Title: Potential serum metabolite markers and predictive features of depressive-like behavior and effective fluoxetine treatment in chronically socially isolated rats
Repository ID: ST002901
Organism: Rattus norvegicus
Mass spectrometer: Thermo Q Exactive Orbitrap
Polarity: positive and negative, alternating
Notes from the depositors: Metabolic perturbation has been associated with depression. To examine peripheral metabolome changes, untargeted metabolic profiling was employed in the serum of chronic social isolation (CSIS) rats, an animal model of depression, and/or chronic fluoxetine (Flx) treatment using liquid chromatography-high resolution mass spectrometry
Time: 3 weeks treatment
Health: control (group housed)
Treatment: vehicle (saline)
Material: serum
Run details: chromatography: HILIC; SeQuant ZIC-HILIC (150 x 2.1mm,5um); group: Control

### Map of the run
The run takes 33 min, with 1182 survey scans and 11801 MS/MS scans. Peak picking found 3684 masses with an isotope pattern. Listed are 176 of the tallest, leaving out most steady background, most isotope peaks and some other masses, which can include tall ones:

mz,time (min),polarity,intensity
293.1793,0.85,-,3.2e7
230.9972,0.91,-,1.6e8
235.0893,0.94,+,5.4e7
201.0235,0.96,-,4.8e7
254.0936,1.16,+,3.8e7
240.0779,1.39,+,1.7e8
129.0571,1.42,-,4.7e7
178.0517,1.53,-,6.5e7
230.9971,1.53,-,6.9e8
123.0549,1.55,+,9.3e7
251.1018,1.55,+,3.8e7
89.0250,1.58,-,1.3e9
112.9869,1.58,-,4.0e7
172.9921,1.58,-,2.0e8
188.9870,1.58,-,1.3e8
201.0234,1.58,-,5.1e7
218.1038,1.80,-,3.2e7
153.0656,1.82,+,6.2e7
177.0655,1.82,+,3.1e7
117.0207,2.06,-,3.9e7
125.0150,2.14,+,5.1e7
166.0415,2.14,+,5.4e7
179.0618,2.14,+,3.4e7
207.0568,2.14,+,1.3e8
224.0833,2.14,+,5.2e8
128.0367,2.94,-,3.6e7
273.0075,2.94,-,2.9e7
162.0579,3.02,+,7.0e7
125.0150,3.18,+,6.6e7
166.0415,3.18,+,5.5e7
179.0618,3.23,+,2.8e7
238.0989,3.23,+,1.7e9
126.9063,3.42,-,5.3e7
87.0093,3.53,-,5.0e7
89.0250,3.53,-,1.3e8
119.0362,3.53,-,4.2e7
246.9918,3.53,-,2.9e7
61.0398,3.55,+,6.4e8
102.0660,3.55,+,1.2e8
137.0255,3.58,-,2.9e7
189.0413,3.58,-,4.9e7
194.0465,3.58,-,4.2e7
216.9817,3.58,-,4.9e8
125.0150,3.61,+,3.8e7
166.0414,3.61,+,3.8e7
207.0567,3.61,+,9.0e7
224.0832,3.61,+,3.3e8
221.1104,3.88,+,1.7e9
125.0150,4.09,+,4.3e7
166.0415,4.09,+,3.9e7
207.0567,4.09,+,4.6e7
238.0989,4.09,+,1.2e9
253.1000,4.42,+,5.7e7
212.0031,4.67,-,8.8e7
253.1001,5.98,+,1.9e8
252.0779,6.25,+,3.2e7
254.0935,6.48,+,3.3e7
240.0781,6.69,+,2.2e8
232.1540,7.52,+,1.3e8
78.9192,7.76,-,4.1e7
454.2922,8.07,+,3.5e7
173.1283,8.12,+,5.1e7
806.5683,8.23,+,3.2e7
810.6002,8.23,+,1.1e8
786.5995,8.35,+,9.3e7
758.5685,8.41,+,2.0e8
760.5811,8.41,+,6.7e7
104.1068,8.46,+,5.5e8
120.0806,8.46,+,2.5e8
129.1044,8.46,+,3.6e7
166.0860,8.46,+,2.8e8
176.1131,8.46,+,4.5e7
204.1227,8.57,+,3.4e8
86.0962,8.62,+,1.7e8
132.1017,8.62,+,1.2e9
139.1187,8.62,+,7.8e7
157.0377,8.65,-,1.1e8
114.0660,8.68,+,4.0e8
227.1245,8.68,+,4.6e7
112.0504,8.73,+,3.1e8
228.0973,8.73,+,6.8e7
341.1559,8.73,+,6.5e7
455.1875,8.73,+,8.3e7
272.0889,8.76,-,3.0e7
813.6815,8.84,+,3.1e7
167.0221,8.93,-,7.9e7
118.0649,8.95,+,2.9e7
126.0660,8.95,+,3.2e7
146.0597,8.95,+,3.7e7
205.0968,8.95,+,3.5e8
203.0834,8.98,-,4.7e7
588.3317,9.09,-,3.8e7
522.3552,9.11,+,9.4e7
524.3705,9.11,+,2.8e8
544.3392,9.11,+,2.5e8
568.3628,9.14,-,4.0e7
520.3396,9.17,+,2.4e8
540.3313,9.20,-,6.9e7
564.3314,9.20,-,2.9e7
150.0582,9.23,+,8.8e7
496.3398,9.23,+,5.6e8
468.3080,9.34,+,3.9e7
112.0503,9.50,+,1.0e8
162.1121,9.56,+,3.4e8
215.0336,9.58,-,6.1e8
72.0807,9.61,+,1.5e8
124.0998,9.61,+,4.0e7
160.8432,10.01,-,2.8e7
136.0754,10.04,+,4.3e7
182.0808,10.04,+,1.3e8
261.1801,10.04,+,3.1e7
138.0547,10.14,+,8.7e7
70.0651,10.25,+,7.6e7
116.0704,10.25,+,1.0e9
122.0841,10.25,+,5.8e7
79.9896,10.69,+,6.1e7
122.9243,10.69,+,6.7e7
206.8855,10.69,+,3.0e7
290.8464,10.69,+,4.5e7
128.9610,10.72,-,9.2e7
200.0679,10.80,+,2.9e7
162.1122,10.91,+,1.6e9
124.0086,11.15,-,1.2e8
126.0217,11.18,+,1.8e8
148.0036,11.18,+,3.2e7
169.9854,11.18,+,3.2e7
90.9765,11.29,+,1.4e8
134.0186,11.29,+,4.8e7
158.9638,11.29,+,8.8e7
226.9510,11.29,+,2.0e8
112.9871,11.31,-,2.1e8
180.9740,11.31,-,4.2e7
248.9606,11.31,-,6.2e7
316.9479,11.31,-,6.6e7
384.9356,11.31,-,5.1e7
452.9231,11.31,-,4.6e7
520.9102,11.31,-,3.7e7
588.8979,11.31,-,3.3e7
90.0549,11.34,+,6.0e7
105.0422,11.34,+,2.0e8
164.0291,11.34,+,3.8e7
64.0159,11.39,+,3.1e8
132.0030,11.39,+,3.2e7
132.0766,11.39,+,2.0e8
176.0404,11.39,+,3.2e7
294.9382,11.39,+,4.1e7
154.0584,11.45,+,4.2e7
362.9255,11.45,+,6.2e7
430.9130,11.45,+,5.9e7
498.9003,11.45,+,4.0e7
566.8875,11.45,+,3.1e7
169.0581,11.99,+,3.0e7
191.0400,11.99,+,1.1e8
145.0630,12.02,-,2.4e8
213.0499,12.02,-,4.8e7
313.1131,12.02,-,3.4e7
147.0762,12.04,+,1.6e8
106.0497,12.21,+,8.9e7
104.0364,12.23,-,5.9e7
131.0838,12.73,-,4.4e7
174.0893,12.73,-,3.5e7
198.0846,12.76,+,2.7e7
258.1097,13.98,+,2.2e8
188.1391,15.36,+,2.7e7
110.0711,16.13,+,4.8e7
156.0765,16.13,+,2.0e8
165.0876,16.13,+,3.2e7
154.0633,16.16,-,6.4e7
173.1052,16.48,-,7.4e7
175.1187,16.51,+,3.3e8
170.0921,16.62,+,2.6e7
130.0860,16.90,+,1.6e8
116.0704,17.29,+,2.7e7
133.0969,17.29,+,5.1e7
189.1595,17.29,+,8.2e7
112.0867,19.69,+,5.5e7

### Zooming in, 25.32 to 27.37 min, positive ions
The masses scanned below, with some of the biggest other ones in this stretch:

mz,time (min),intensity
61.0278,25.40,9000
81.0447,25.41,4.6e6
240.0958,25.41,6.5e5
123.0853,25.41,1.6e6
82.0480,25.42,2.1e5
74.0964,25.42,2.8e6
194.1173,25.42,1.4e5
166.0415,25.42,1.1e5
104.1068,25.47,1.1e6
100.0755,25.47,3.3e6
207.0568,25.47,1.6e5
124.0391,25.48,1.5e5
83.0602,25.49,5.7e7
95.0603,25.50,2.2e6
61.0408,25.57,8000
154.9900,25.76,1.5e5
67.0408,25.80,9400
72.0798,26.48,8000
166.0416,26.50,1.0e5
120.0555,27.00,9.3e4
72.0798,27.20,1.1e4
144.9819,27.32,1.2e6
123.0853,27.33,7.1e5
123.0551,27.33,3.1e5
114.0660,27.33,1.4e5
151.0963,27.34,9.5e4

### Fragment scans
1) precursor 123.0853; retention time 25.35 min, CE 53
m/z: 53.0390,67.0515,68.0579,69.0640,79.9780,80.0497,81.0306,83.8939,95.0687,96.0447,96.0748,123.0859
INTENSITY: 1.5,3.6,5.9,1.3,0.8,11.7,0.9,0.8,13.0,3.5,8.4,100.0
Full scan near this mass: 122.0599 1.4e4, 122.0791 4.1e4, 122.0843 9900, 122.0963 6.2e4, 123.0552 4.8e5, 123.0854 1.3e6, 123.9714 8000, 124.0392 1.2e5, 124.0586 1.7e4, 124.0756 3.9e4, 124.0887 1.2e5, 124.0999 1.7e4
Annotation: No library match. No confident formula. Losses from the precursor: HCN to 96.0748.

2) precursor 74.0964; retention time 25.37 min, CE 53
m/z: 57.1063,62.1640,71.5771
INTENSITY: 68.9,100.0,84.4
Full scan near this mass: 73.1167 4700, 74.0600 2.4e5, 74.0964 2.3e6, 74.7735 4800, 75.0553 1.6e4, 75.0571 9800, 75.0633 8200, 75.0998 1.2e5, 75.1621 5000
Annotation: The ion is C4H12N+. A better scan would help confirm this. Some main peaks are unassigned, so the spectrum may be mixed.

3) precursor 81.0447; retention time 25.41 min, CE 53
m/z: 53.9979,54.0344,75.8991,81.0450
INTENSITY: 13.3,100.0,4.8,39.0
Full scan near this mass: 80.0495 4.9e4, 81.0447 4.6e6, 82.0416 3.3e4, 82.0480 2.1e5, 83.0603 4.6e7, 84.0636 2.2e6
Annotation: Best ion formula, uncertain: C4H5N2+.
Chance of each structure for C4H4N2 [M+H]+: 0.08 Pyrimidine, c1cncnc1; 0.08 Pyrazine, c1cnccn1; 0.03 Pyridazine, c1ccnnc1; 0.81 something else
Annotated peaks: 81.0450 C4H5N2+ (precursor); 54.0344 C3H4N+ loss of HCN

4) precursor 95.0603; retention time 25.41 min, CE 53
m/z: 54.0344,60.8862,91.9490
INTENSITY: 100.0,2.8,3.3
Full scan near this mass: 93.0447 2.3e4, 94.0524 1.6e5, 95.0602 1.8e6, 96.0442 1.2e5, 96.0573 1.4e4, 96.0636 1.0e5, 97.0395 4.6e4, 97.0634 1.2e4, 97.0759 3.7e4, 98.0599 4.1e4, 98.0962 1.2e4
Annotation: The ion is C5H7N2+.
Annotated peaks: 54.0344 C3H4N+ loss of C2H3N

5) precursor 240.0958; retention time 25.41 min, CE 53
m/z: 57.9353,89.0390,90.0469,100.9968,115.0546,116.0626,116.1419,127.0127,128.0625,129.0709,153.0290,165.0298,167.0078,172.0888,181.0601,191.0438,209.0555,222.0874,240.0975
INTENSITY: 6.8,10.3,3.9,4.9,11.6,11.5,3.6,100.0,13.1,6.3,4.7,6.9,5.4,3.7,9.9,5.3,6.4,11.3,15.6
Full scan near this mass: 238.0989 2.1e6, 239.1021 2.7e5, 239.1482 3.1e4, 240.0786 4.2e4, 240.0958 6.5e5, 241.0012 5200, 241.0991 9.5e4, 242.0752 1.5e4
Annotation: The ion is C13H17ClNO+. What was isolated is the M+2 isotope of that ion.

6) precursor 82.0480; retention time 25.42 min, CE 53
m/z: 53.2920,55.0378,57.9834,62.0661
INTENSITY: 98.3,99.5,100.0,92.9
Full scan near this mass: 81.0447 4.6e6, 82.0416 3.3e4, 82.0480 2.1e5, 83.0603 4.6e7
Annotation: The ion is C4H5N2+. What was isolated is the M+1 isotope of that ion.

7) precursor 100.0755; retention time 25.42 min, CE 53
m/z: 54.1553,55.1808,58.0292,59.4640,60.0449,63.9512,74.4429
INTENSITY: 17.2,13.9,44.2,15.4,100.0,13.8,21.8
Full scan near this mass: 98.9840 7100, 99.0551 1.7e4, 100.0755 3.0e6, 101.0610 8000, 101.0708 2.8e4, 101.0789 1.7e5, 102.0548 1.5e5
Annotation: The ion is C5H10NO+.
Chance of each structure for C5H9NO [M+H]+: 0.07 alpha-Valerolactam, CCCC1NC1=O; 0.05 1-propylaziridin-2-one, CCCN1CC1=O; 0.03 N-but-3-ynyl-N-methylhydroxylamine, C#CCCN(C)O; 0.85 something else
Annotated peaks: 60.0449 C2H6NO+ loss of C3H4; 58.0292 C2H4NO+ loss of C3H6

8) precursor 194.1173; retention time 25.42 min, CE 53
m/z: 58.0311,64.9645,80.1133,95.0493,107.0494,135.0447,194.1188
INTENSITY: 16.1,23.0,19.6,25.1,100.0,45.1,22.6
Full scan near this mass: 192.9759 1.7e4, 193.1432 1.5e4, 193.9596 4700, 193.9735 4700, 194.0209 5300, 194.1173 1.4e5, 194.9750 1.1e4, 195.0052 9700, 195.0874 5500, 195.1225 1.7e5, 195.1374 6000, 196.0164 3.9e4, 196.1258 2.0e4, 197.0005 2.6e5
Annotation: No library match. No confident formula. Losses from the precursor: C3H9N to 135.0447.

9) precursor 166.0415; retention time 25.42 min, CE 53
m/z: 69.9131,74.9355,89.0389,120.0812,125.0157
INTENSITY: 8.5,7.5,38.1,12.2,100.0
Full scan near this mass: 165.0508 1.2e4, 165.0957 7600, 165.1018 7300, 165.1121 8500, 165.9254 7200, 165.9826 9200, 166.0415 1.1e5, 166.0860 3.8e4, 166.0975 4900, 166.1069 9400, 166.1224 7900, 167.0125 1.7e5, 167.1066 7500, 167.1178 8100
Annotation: The ion is C9H9ClN+. Likely class: Benzene and substituted derivatives. A better scan would help confirm this.
Annotated peaks: 125.0157 C7H6Cl+ loss of C2H3N; 89.0389 C7H5+ loss of C2H4ClN

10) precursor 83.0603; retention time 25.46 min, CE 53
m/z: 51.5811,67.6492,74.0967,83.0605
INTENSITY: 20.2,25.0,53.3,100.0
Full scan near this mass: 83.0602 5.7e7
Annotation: The ion is C4H7N2+. A better scan would help confirm this.

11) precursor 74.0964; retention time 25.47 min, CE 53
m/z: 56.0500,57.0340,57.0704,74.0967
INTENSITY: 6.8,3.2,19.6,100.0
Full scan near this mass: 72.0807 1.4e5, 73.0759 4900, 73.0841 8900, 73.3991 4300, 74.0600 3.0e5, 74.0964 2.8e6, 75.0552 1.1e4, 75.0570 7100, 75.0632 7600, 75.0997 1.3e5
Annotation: The ion is C4H12N+.
Annotated peaks: 74.0967 C4H12N+ (precursor); 57.0704 C4H9+ loss of NH3

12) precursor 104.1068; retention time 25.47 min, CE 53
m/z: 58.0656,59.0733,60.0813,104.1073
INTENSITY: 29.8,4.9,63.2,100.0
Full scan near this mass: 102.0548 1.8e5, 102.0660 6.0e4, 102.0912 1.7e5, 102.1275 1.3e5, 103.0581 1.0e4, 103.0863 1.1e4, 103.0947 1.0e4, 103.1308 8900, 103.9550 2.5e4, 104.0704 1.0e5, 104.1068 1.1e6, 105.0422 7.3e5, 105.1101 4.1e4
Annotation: [M]+ of C5H14NO; best candidate, uncertain: Choline, C[N+](C)(C)CCO.
Chance of each structure for C5H14NO [M]+: 0.67 Choline, C[N+](C)(C)CCO; 0.33 something else
Annotated peaks: 104.1073 C5H14NO+ (precursor); 60.0813 C3H10N+ loss of C2H4O; 58.0656 C3H8N+ loss of C2H6O

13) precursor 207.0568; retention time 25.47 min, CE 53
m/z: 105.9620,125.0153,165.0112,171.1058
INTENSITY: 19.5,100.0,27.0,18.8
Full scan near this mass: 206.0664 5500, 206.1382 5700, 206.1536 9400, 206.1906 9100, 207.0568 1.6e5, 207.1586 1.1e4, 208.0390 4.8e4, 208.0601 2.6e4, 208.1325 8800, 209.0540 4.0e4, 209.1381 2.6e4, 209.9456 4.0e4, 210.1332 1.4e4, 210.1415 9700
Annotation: The ion is C12H12ClO+. A better scan would help confirm this.
Annotated peaks: 165.0112 C9H6ClO+ loss of C3H6; 125.0153 C7H6Cl+ loss of C5H6O

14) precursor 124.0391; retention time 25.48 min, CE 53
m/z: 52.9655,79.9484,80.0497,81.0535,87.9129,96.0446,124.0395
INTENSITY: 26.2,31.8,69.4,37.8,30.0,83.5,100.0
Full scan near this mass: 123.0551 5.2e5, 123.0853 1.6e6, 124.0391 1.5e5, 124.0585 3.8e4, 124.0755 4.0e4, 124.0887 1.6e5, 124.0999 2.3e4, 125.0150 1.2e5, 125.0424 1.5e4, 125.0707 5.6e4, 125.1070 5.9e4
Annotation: Likely formula C6H5NO2 ([M+H]+, ion C6H6NO2+). A better scan would help confirm this. The spectrum may be mixed.
Chance of each structure for C6H5NO2 [M+H]+: 0.44 nicotinic acid, O=C(O)c1cccnc1; 0.22 Isonicotinic acid, O=C(O)c1ccncc1; 0.03 Picolinic acid, O=C(O)c1ccccn1; 0.31 something else
Annotated peaks: 124.0395 C6H6NO2+ (precursor); 96.0446 C5H6NO+ loss of CO; 80.0497 C5H6N+ loss of CO2

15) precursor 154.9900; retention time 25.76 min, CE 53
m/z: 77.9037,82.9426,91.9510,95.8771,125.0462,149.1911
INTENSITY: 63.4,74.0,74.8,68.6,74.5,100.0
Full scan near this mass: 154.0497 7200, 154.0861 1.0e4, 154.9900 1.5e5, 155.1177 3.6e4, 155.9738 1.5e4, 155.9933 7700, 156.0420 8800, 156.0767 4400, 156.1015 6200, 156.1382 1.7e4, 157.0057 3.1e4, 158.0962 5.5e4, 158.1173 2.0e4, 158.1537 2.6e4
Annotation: Likely inorganic or metal-containing ion.

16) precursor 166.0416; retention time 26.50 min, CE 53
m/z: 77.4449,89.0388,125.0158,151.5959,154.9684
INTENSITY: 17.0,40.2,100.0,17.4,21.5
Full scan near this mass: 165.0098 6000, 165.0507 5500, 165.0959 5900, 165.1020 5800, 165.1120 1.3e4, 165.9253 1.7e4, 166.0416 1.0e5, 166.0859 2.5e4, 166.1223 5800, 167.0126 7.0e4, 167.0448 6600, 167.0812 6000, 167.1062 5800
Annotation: The ion is C9H9ClN+. A better scan would help confirm this.
Annotated peaks: 125.0158 C7H6Cl+ loss of C2H3N; 89.0388 C7H5+ loss of C2H4ClN

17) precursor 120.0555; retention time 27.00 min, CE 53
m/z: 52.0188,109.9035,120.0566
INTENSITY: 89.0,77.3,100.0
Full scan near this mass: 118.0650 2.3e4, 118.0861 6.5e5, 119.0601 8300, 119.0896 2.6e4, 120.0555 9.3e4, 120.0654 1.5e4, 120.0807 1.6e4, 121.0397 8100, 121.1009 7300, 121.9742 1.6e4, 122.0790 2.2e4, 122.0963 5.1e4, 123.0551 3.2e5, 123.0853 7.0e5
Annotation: The ion is C6H6N3+. Another ion of the same compound would help confirm this.
Annotated peaks: 120.0566 C6H6N3+ (precursor); 52.0188 C3H2N+ loss of C3H4N2

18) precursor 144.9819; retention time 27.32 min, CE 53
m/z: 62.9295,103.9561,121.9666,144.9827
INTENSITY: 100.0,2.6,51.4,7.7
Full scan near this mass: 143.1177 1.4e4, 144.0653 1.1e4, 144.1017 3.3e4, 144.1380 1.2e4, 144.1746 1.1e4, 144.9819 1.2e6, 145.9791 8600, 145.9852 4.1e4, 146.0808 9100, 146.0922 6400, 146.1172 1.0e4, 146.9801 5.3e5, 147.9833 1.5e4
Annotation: Likely inorganic or metal-containing ion.

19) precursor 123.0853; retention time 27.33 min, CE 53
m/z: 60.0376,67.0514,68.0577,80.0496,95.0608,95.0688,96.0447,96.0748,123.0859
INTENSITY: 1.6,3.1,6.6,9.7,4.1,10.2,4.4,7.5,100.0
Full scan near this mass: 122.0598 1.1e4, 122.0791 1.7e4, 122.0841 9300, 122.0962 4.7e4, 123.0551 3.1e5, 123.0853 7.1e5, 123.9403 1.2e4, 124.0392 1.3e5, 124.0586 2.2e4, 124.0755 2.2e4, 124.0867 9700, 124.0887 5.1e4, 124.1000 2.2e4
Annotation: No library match. No confident formula. Losses from the precursor: HCN to 96.0748.

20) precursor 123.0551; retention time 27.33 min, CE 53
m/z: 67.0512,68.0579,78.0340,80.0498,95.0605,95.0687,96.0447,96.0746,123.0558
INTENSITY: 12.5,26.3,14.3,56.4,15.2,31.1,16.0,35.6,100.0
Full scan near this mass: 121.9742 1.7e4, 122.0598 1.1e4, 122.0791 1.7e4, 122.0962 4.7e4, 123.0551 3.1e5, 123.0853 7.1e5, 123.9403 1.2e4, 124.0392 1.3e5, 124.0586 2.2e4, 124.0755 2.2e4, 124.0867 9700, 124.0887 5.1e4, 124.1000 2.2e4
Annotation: Best structure, with high confidence: Nicotinamide, NC(=O)c1cccnc1 (C6H6N2O, [M+H]+). The spectrum may be mixed.

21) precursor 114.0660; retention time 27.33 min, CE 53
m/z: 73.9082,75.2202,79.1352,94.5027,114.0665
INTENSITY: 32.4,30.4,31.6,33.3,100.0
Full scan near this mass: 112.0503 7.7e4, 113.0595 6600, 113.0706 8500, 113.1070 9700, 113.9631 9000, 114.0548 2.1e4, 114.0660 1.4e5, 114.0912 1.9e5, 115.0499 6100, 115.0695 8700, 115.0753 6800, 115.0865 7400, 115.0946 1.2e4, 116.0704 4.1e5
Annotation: Best ion formula, uncertain: C4H8N3O+. A better scan would help confirm this. The spectrum may be mixed.

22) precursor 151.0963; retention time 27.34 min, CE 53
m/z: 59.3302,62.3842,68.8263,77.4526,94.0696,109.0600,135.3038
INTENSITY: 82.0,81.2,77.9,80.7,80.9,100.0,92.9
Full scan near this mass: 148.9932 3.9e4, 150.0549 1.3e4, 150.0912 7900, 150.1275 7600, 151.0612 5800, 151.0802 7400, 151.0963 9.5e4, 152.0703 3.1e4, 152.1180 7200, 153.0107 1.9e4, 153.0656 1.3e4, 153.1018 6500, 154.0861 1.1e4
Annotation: Best ion formula, uncertain: C6H15O4+. A better scan would help confirm this. Some main peaks are unassigned, so the spectrum may be mixed.

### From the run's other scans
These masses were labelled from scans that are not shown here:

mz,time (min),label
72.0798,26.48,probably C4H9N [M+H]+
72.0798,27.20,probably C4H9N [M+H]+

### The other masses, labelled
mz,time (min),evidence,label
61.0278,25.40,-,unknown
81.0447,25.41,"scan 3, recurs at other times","tentatively C4H5N2+ (perhaps background, or a peak's tail)"
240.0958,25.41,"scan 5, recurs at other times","perhaps an isotope peak of C13H17ClNO+ (perhaps background, or a peak's tail)"
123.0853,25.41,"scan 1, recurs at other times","unknown (perhaps background, or a peak's tail)"
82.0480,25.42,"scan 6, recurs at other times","perhaps an isotope peak of C4H5N2+ (perhaps background, or a peak's tail)"
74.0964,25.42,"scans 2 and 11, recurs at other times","probably C4H12N+ (the spectrum may be mixed) (perhaps background, or a peak's tail)"
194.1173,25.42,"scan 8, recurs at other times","unknown (perhaps background, or a peak's tail)"
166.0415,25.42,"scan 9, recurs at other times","probably C9H9ClN+ (perhaps background, or a peak's tail)"
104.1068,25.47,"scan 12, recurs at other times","tentatively Choline, C5H14NO [M]+ (perhaps background, or a peak's tail)"
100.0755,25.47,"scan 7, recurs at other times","C5H10NO+ (perhaps background, or a peak's tail)"
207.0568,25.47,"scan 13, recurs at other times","probably C12H12ClO+ (perhaps background, or a peak's tail)"
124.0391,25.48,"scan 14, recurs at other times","probably C6H5NO2 [M+H]+ (the spectrum may be mixed) (perhaps background, or a peak's tail)"
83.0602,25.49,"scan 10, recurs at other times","probably C4H7N2+ (perhaps background, or a peak's tail)"
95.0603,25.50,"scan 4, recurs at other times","C5H7N2+ (perhaps background, or a peak's tail)"
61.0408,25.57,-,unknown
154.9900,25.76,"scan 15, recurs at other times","probably an inorganic or metal-containing ion (perhaps background, or a peak's tail)"
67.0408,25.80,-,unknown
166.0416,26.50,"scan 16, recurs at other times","probably C9H9ClN+ (perhaps background, or a peak's tail)"
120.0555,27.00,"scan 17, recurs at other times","probably C6H6N3+ (perhaps background, or a peak's tail)"
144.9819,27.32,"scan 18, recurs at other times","probably an inorganic or metal-containing ion (perhaps background, or a peak's tail)"
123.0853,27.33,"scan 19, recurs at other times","unknown (perhaps background, or a peak's tail)"
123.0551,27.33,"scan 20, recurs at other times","likely Nicotinamide, C6H6N2O [M+H]+ (the spectrum may be mixed) (perhaps background, or a peak's tail)"
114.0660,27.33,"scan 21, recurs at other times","tentatively C4H8N3O+ (the spectrum may be mixed) (perhaps background, or a peak's tail)"
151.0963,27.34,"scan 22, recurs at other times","tentatively C6H15O4+ (the spectrum may be mixed) (perhaps background, or a peak's tail)"